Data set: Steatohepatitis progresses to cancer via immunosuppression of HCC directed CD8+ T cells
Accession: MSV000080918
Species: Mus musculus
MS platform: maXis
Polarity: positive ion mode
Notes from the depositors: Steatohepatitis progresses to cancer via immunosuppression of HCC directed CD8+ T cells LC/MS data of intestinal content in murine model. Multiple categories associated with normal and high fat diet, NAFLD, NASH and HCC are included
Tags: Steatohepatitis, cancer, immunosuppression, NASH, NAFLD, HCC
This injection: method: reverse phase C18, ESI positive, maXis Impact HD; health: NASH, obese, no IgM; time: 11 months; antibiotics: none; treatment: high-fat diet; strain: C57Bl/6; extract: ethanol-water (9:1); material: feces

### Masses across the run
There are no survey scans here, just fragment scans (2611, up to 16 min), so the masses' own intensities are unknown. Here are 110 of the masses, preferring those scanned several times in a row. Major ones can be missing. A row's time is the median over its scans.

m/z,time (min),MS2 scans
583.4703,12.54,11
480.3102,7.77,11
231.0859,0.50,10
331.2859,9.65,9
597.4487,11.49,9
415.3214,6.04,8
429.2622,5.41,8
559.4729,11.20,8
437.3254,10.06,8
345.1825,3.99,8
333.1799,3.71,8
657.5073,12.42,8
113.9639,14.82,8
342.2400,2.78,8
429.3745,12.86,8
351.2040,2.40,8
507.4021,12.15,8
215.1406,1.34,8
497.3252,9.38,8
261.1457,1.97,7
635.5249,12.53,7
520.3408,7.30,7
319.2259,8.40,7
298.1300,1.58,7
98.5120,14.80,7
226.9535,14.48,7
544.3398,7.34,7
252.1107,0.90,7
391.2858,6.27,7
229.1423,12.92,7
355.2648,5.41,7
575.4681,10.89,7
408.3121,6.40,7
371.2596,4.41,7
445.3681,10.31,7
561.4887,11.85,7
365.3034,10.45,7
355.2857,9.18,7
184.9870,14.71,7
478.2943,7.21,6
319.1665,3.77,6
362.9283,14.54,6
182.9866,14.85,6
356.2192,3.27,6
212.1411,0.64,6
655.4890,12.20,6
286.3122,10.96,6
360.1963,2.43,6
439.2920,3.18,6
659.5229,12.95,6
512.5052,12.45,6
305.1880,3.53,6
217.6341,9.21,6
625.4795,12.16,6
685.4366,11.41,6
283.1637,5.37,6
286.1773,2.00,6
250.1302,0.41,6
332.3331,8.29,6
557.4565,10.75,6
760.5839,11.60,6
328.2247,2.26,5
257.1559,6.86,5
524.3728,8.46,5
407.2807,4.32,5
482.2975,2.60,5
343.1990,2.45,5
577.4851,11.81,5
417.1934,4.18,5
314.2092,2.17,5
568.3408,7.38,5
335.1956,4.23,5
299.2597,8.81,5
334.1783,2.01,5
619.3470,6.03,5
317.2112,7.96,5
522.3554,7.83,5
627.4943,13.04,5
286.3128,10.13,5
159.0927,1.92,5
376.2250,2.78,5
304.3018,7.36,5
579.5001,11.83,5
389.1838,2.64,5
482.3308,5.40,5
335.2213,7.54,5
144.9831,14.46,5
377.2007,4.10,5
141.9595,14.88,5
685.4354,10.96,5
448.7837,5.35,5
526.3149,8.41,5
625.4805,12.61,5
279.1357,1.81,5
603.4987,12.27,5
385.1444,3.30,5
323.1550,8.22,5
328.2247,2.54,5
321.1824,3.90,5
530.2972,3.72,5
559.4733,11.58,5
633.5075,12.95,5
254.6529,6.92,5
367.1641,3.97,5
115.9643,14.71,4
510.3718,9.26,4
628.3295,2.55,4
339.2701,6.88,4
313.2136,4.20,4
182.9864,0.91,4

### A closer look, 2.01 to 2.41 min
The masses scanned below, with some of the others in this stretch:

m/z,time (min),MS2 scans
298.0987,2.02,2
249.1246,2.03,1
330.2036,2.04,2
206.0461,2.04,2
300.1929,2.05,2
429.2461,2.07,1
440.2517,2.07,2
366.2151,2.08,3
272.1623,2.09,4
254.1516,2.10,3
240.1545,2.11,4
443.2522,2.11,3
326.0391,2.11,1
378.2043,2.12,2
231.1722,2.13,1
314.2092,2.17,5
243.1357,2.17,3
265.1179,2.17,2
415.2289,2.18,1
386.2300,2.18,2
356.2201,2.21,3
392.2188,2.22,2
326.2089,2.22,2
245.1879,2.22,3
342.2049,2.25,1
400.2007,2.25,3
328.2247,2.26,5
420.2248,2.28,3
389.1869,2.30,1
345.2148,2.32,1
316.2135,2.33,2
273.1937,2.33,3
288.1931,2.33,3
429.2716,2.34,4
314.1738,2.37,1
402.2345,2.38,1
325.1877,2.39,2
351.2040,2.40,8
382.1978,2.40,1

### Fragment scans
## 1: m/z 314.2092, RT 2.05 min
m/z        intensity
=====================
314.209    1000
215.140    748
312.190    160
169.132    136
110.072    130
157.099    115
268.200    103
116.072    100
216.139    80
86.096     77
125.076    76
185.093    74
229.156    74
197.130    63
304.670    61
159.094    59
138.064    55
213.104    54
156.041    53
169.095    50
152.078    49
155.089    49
Ion C15H28N3O4+, likely [M+H]+ of C15H27N3O4; structure open. This scan alone may not settle the call.
Peaks: m/z 86.096 C5H12N+; m/z 110.072 C5H8N3+; m/z 116.072 C5H10NO2+; m/z 156.041 C5H6N3O3+; m/z 157.099 C7H13N2O2+; m/z 169.132 C9H17N2O+; m/z 185.093 C8H13N2O3+; m/z 197.130 C10H17N2O2+; m/z 215.140 C10H19N2O3+ loss of C5H9NO; m/z 216.139 C14H18NO+; m/z 229.156 C11H21N2O3+ loss of C4H7NO; m/z 268.200 C14H26N3O2+ loss of CH2O2; m/z 314.209 precursor

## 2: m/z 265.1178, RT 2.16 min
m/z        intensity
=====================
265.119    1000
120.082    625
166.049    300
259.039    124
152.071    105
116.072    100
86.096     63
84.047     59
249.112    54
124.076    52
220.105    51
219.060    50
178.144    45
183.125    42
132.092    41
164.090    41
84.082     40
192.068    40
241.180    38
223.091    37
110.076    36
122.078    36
Ion C11H18N2NaO4+, likely [M+Na]+ of C11H18N2O4; structure open. Another ion of the same compound would help confirm this.
Peaks: m/z 84.082 C5H10N+; m/z 86.096 C5H12N+; m/z 116.072 C5H10NO2+; m/z 120.082 C8H10N+; m/z 152.071 C8H10NO2+; m/z 192.068 C10H10NO3+; m/z 265.119 precursor

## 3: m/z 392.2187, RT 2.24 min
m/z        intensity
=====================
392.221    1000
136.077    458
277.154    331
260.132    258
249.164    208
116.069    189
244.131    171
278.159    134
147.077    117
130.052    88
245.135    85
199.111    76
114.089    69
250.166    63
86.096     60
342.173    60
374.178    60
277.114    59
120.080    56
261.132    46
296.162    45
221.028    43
Tentative composition C20H30N3O5+. This scan alone may not settle the call.
Peaks: m/z 86.096 C5H12N+; m/z 120.080 C8H10N+; m/z 136.077 C8H10NO+; m/z 147.077 C5H11N2O3+; m/z 244.131 C10H18N3O4+; m/z 249.164 C19H21+; m/z 277.154 C15H21N2O3+; m/z 296.162 C14H22N3O4+ loss of C6H8O; m/z 392.221 precursor
Possible structures for C20H29N3O5 [M+H]+ (probability): Tyr-Leu-Pro, CC(C)CC(NC(=O)C(N)Cc1ccc(O)cc1)C(=O)N1CCCC1C(=O)O (14%); Tyr-Ile-Pro, CCC(C)C(NC(=O)C(N)Cc1ccc(O)cc1)C(=O)N1CCCC1C(=O)O (12%); Leu-Tyr-Pro, CC(C)CC(N)C(=O)NC(Cc1ccc(O)cc1)C(=O)N1CCCC1C(=O)O (9%); Ile-Tyr-Pro, CCC(C)C(N)C(=O)NC(Cc1ccc(O)cc1)C(=O)N1CCCC1C(=O)O (5%); not listed (60%)

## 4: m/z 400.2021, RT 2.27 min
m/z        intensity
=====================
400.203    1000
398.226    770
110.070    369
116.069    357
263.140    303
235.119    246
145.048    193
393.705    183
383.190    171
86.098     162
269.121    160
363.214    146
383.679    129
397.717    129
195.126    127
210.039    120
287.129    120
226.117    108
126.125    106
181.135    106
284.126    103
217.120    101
Tentative composition C20H26N5O4+. This scan alone may not settle the call.
Peaks: m/z 86.098 C5H12N+; m/z 110.070 C5H8N3+; m/z 181.135 C10H17N2O+; m/z 195.126 C9H15N4O+; m/z 217.120 C9H17N2O4+; m/z 226.117 C10H16N3O3+; m/z 235.119 C11H15N4O2+; m/z 263.140 C14H19N2O3+; m/z 269.121 C17H17O3+; m/z 284.126 C17H18NO3+; m/z 400.203 precursor
Possible structures for C20H25N5O4 [M+H]+ (probability): NC(Cc1cnc[nH]1)C(=O)N1CCCC1C(=O)NC(Cc1ccccc1)C(=O)O (14%); not listed (86%)

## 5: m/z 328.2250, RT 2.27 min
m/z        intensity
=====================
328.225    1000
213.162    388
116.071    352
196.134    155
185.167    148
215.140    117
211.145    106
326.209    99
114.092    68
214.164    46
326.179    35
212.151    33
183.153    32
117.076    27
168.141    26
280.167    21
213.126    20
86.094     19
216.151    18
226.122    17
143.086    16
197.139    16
[M+H]+ of C16H29N3O4; a weak lead is Ile-Val-Pro, CCC(C)C(N)C(=O)NC(C(=O)N1CCCC1C(=O)O)C(C)C or something close to it.
Peaks: m/z 114.092 C6H12NO+; m/z 116.071 C5H10NO2+; m/z 143.086 C11H11+; m/z 185.167 C10H21N2O+; m/z 196.134 C11H18NO2+; m/z 211.145 C11H19N2O2+; m/z 213.162 C11H21N2O2+; m/z 215.140 C10H19N2O3+; m/z 216.151 C13H18N3+; m/z 280.167 C14H22N3O3+; m/z 328.225 precursor
Possible structures for C16H29N3O4 [M+H]+ (probability): Leu-Val-Pro, CC(C)CC(N)C(=O)NC(C(=O)N1CCCC1C(=O)O)C(C)C (6%); Ile-Val-Pro, CCC(C)C(N)C(=O)NC(C(=O)N1CCCC1C(=O)O)C(C)C (6%); not listed (88%)

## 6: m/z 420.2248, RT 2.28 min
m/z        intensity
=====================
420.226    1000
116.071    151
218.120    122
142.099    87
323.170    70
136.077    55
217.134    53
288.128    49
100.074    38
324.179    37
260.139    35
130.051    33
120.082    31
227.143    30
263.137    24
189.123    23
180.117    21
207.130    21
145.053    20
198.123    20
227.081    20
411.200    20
Ion C20H30N5O5+, likely [M+H]+ of C20H29N5O5; structure open. This scan alone may not settle the call.
Peaks: m/z 116.071 C5H10NO2+; m/z 120.082 C8H10N+; m/z 130.051 C5H8NO3+; m/z 136.077 C8H10NO+; m/z 198.123 C9H16N3O2+; m/z 217.134 C13H17N2O+; m/z 218.120 C13H16NO2+; m/z 227.081 C13H11N2O2+; m/z 227.143 C16H19O+; m/z 260.139 C14H18N3O2+; m/z 288.128 C17H14N5+; m/z 323.170 C15H23N4O4+ loss of C5H7NO; m/z 324.179 C17H26NO5+ loss of C3H4N4; m/z 420.226 precursor
Possible structures for C20H29N5O5 [M+H]+ (probability): NC(N)=NCCCCC(=O)NC(Cc1ccc(O)cc1)C(=O)N1CCCC1C(=O)O (in silico) (16%); not listed (84%)

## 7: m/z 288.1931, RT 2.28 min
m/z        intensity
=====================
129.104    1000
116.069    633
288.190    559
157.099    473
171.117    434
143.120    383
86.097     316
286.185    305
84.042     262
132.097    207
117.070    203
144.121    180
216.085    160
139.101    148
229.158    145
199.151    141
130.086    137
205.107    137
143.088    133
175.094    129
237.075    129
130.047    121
The ion is C13H26N3O4+. This scan alone may not settle the call.

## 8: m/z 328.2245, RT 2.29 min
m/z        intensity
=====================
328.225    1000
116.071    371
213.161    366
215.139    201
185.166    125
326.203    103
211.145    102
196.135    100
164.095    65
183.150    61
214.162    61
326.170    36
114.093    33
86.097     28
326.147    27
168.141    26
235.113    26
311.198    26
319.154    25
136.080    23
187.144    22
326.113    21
[M+H]+ of C16H29N3O4; a weak lead is Ile-Val-Pro, CCC(C)C(N)C(=O)NC(C(=O)N1CCCC1C(=O)O)C(C)C or something close to it.
Peaks: m/z 86.097 C5H12N+; m/z 114.093 C6H12NO+; m/z 116.071 C5H10NO2+; m/z 168.141 C10H18NO+; m/z 183.150 C10H19N2O+; m/z 185.166 C10H21N2O+; m/z 187.144 C9H19N2O2+; m/z 196.135 C11H18NO2+; m/z 211.145 C11H19N2O2+; m/z 213.161 C11H21N2O2+; m/z 215.139 C10H19N2O3+; m/z 311.198 C16H27N2O4+ loss of NH3; m/z 328.225 precursor
Possible structures for C16H29N3O4 [M+H]+ (probability): Leu-Val-Pro, CC(C)CC(N)C(=O)NC(C(=O)N1CCCC1C(=O)O)C(C)C (6%); Ile-Val-Pro, CCC(C)C(N)C(=O)NC(C(=O)N1CCCC1C(=O)O)C(C)C (6%); not listed (88%)

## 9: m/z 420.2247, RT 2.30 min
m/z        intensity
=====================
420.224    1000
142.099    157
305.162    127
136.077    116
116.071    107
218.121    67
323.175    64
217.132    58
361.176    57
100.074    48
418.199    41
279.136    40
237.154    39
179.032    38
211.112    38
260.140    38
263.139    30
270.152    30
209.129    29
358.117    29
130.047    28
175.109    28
Ion C20H30N5O5+, likely [M+H]+ of C20H29N5O5; structure open. This scan alone may not settle the call.
Peaks: m/z 116.071 C5H10NO2+; m/z 136.077 C8H10NO+; m/z 142.099 C6H12N3O+; m/z 175.109 C7H15N2O3+; m/z 209.129 C11H17N2O2+; m/z 211.112 C15H15O+; m/z 260.140 C14H18N3O2+; m/z 263.139 C14H19N2O3+; m/z 270.152 C17H20NO2+; m/z 279.136 C14H19N2O4+; m/z 305.162 C15H21N4O3+; m/z 323.175 C15H23N4O4+ loss of C5H7NO; m/z 361.176 C19H25N2O5+ loss of CH5N3; m/z 420.224 precursor
Possible structures for C20H29N5O5 [M+H]+ (probability): NC(N)=NCCCCC(=O)NC(Cc1ccc(O)cc1)C(=O)N1CCCC1C(=O)O (in silico) (16%); not listed (84%)

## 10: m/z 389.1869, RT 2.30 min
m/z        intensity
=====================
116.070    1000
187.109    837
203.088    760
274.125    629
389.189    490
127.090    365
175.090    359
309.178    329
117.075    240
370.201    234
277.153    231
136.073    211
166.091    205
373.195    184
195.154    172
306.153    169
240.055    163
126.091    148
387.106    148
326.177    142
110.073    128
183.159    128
Tentative composition C16H29N4O5S+.
Peaks: m/z 126.091 C7H12NO+; m/z 136.073 C3H10N3O3+; m/z 166.091 C6H16NO2S+; m/z 175.090 C7H15N2OS+; m/z 187.109 C8H15N2O3+; m/z 277.153 C10H21N4O5+; m/z 309.178 C15H25N4OS+ loss of CH4O4; m/z 389.189 precursor
Possible structures for C16H28N4O5S [M+H]+ (probability): CSCCC(NC(=O)C(C)N)C(=O)NC(C)C(=O)N1CCCC1C(=O)O (in silico) (8%); CC(NC(=O)C(NC(=O)C(N)CS)C(C)C)C(=O)N1CCCC1C(=O)O (in silico) (3%); not listed (89%)

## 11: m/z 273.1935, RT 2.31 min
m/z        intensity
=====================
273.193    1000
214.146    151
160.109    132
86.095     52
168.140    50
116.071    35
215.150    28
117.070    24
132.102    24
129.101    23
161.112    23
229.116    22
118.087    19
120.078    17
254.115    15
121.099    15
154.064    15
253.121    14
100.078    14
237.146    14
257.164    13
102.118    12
Ion C12H25N4O3+, likely [M+H]+ of C12H24N4O3; structure open. Likely class: Carboxylic acids and derivatives. This scan alone may not settle the call.
Peaks: m/z 86.095 C5H12N+; m/z 100.078 C5H10NO+; m/z 116.071 C5H10NO2+; m/z 117.070 C9H9+; m/z 118.087 C5H12NO2+; m/z 120.078 C3H10N3O2+; m/z 121.099 C4H13N2O2+; m/z 129.101 C6H13N2O+; m/z 132.102 C6H14NO2+; m/z 160.109 C6H14N3O2+; m/z 168.140 C10H18NO+; m/z 214.146 C11H20NO3+ loss of CH5N3; m/z 257.164 C11H21N4O3+ loss of CH4; m/z 273.193 precursor
Possible structures for C12H24N4O3 [M+H]+ (probability): CCC(C)C(NC(=O)CCCCNC(=N)N)C(=O)O (in silico) (11%); CC(C)CC(NC(=O)CCCCNC(=N)N)C(=O)O (in silico) (7%); not listed (82%)

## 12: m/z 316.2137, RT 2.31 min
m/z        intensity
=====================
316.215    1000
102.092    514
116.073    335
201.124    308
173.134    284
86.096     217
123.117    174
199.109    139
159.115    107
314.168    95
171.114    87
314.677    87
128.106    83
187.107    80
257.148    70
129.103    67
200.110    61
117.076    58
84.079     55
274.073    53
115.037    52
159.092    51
Tentative composition C16H30NO5+. This scan alone may not settle the call.

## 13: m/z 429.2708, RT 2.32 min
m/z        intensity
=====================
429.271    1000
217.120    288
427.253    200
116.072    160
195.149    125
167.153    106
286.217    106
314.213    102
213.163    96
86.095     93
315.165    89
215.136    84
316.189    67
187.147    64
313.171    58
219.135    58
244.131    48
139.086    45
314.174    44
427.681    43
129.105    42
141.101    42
Ion C20H37N4O6+, likely [M+H]+ of C20H36N4O6; structure open. Likely class: Polypeptides. This scan alone may not settle the call.
Peaks: m/z 86.095 C5H12N+; m/z 116.072 C5H10NO2+; m/z 139.086 C7H11N2O+; m/z 167.153 C10H19N2+; m/z 195.149 C11H19N2O+; m/z 217.120 C9H17N2O4+; m/z 219.135 C9H19N2O4+; m/z 244.131 C10H18N3O4+; m/z 315.165 C13H23N4O5+; m/z 429.271 precursor

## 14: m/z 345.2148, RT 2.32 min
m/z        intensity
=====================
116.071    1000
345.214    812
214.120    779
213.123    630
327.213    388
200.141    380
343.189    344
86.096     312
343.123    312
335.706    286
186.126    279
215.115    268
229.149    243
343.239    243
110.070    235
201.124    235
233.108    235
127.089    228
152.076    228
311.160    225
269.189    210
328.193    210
Ion C15H29N4O5+, likely [M+H]+ of C15H28N4O5; structure open. This scan alone may not settle the call.
Peaks: m/z 86.096 C5H12N+; m/z 116.071 C5H10NO2+; m/z 186.126 C8H16N3O2+; m/z 200.141 C9H18N3O2+; m/z 201.124 C9H17N2O3+; m/z 213.123 C10H17N2O3+; m/z 214.120 C9H16N3O3+; m/z 215.115 C8H15N4O3+; m/z 269.189 C14H25N2O3+ loss of CH4N2O2; m/z 345.214 precursor

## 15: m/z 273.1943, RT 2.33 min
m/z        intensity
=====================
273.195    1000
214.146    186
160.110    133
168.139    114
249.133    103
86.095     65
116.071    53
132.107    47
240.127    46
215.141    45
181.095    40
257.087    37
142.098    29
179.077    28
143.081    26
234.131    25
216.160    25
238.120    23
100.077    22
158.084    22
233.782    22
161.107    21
Ion C12H25N4O3+, likely [M+H]+ of C12H24N4O3; structure open. Likely class: Carboxylic acids and derivatives. This scan alone may not settle the call.
Peaks: m/z 86.095 C5H12N+; m/z 100.077 C5H10NO+; m/z 116.071 C5H10NO2+; m/z 142.098 C6H12N3O+; m/z 143.081 C6H11N2O2+; m/z 160.110 C6H14N3O2+; m/z 161.107 C10H13N2+; m/z 168.139 C10H18NO+; m/z 214.146 C11H20NO3+ loss of CH5N3; m/z 215.141 C10H19N2O3+ loss of C2H6N2; m/z 216.160 C11H22NO3+ loss of CH3N3; m/z 273.195 precursor
Possible structures for C12H24N4O3 [M+H]+ (probability): CCC(C)C(NC(=O)CCCCNC(=N)N)C(=O)O (in silico) (11%); CC(C)CC(NC(=O)CCCCNC(=N)N)C(=O)O (in silico) (7%); not listed (82%)

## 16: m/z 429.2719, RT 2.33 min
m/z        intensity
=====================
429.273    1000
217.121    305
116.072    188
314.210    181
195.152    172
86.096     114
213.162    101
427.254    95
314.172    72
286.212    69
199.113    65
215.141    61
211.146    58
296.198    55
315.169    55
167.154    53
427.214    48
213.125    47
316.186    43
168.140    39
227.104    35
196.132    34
Ion C20H37N4O6+, likely [M+H]+ of C20H36N4O6; structure open.
Peaks: m/z 86.096 C5H12N+; m/z 116.072 C5H10NO2+; m/z 167.154 C10H19N2+; m/z 168.140 C10H18NO+; m/z 195.152 C11H19N2O+; m/z 199.113 C14H15O+; m/z 211.146 C11H19N2O2+; m/z 213.125 C10H17N2O3+; m/z 213.162 C11H21N2O2+; m/z 215.141 C10H19N2O3+; m/z 227.104 C10H15N2O4+; m/z 286.212 C14H28N3O3+; m/z 296.198 C15H26N3O3+; m/z 314.172 C14H24N3O5+; m/z 314.210 C15H28N3O4+; m/z 316.186 C14H26N3O5+; m/z 429.273 precursor

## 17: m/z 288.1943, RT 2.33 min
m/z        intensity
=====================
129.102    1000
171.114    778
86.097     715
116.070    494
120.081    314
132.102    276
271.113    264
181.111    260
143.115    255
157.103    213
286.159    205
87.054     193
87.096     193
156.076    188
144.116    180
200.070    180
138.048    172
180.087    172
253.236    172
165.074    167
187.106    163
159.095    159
Low-mass fragments fit 116.070 C5H10NO2+, 87.054 C3H7N2O+, 86.097 C5H12N+. Often a marker: 86.097 (leucine or isoleucine immonium); isomers are possible.

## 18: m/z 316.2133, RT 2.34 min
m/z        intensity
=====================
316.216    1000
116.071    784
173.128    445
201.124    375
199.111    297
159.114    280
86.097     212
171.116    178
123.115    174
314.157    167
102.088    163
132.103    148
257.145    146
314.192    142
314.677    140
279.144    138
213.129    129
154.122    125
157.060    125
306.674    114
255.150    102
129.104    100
Tentative composition C16H30NO5+. This scan alone may not settle the call.

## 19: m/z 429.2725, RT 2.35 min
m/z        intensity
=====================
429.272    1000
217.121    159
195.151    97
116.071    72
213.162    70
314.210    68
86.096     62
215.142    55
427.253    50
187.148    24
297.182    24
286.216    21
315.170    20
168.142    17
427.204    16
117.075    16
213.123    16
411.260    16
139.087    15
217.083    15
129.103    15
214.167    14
Ion C20H37N4O6+, likely [M+H]+ of C20H36N4O6; structure open.
Peaks: m/z 86.096 C5H12N+; m/z 116.071 C5H10NO2+; m/z 129.103 C6H13N2O+; m/z 139.087 C7H11N2O+; m/z 187.148 C14H19+; m/z 195.151 C11H19N2O+; m/z 213.123 C10H17N2O3+; m/z 213.162 C11H21N2O2+; m/z 217.083 C8H13N2O5+; m/z 217.121 C9H17N2O4+; m/z 297.182 C15H25N2O4+; m/z 314.210 C15H28N3O4+; m/z 411.260 C20H35N4O5+ loss of H2O; m/z 429.272 precursor

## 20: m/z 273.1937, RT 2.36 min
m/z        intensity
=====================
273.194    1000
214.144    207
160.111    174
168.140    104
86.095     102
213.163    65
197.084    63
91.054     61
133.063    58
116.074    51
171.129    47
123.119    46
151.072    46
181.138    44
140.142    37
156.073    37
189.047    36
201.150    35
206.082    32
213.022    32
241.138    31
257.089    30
Ion C12H25N4O3+, likely [M+H]+ of C12H24N4O3; structure open. Likely class: Carboxylic acids and derivatives. This scan alone may not settle the call.
Peaks: m/z 86.095 C5H12N+; m/z 91.054 C7H7+; m/z 133.063 C4H9N2O3+; m/z 140.142 C9H18N+; m/z 168.140 C10H18NO+; m/z 213.163 C11H21N2O2+ loss of CH4N2O; m/z 214.144 C11H20NO3+ loss of CH5N3; m/z 273.194 precursor
Possible structures for C12H24N4O3 [M+H]+ (probability): CCC(C)C(NC(=O)CCCCNC(=N)N)C(=O)O (in silico) (11%); CC(C)CC(NC(=O)CCCCNC(=N)N)C(=O)O (in silico) (7%); not listed (82%)

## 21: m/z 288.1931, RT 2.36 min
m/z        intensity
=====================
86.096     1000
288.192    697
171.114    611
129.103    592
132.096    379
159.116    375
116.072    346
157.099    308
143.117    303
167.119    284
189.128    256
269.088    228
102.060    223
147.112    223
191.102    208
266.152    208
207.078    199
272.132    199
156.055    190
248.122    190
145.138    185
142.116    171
Ion C13H26N3O4+, likely [M+H]+ of C13H25N3O4; structure open. This scan alone may not settle the call.
Peaks: m/z 86.096 C5H12N+; m/z 116.072 C5H10NO2+; m/z 129.103 C6H13N2O+; m/z 143.117 C7H15N2O+; m/z 147.112 C6H15N2O2+; m/z 157.099 C7H13N2O2+; m/z 159.116 C12H15+; m/z 167.119 C9H15N2O+; m/z 171.114 C8H15N2O2+; m/z 191.102 C7H15N2O4+ loss of C6H11N; m/z 288.192 precursor
Possible structures for C13H25N3O4 [M+H]+ (probability): Gly-Ile-Val, CCC(C)C(NC(=O)CN)C(=O)NC(C(=O)O)C(C)C (12%); Val-Gly-Ile, CCC(C)C(NC(=O)CNC(=O)C(N)C(C)C)C(=O)O (7%); Gly-Val-Ile, CCC(C)C(NC(=O)C(NC(=O)CN)C(C)C)C(=O)O (4%); Ile-Gly-Val, CCC(C)C(N)C(=O)NCC(=O)NC(C(=O)O)C(C)C (3%); Val-Gly-Leu, CC(C)CC(NC(=O)CNC(=O)C(N)C(C)C)C(=O)O (3%); not listed (71%)

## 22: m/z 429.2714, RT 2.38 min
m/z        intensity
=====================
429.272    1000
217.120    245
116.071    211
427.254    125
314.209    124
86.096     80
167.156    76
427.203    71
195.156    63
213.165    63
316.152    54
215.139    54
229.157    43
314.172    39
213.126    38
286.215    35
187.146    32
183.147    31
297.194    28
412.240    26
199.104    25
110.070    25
Tentative composition C20H37N4O6+.
Peaks: m/z 86.096 C5H12N+; m/z 110.070 C5H8N3+; m/z 116.071 C5H10NO2+; m/z 167.156 C10H19N2+; m/z 187.146 C9H19N2O2+; m/z 199.104 C4H15N4O5+; m/z 213.126 C10H17N2O3+; m/z 213.165 C16H21+; m/z 215.139 C10H19N2O3+; m/z 217.120 C9H17N2O4+; m/z 229.157 C11H21N2O3+; m/z 314.172 C14H24N3O5+; m/z 314.209 C15H28N3O4+; m/z 316.152 C13H22N3O6+; m/z 429.272 precursor

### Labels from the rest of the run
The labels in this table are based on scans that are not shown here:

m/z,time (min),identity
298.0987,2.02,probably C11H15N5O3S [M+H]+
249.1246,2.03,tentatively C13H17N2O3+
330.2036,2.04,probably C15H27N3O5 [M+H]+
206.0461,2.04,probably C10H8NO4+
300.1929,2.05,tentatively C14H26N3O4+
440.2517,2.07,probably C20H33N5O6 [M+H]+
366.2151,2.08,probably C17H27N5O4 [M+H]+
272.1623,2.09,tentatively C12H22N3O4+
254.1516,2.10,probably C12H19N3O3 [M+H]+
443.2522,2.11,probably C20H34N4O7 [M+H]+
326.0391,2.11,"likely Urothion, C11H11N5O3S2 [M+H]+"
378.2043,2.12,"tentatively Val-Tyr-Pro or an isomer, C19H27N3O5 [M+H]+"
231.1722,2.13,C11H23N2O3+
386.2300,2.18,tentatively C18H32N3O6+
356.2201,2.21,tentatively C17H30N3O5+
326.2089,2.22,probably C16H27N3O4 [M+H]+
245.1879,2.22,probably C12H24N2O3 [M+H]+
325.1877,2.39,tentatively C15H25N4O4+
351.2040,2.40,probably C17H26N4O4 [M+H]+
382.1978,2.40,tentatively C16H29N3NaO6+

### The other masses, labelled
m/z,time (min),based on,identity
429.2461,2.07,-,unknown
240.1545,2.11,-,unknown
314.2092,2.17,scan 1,probably C15H27N3O4 [M+H]+
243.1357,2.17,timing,probably [M+H]+ of the molecule that gives 265.1179 (C11H18N2O4)
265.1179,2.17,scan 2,probably C11H18N2O4 [M+Na]+
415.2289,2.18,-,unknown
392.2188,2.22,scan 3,tentatively C20H30N3O5+
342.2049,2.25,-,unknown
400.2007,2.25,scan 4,tentatively C20H26N5O4+
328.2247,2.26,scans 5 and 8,"tentatively Ile-Val-Pro or an isomer, C16H29N3O4 [M+H]+"
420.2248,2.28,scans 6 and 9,probably C20H29N5O5 [M+H]+
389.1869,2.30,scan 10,tentatively C16H29N4O5S+
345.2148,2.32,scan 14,probably C15H28N4O5 [M+H]+
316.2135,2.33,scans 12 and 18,tentatively C16H30NO5+
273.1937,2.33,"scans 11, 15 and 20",probably C12H24N4O3 [M+H]+
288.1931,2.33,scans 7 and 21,probably C13H25N3O4 [M+H]+
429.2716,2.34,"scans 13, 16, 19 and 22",probably C20H36N4O6 [M+H]+
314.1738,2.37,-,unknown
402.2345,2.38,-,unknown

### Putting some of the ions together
- At 2.17 min, 2 masses probably come from one molecule, C11H18N2O4: 265.1179 [M+Na]+ and 243.1357 [M+H]+.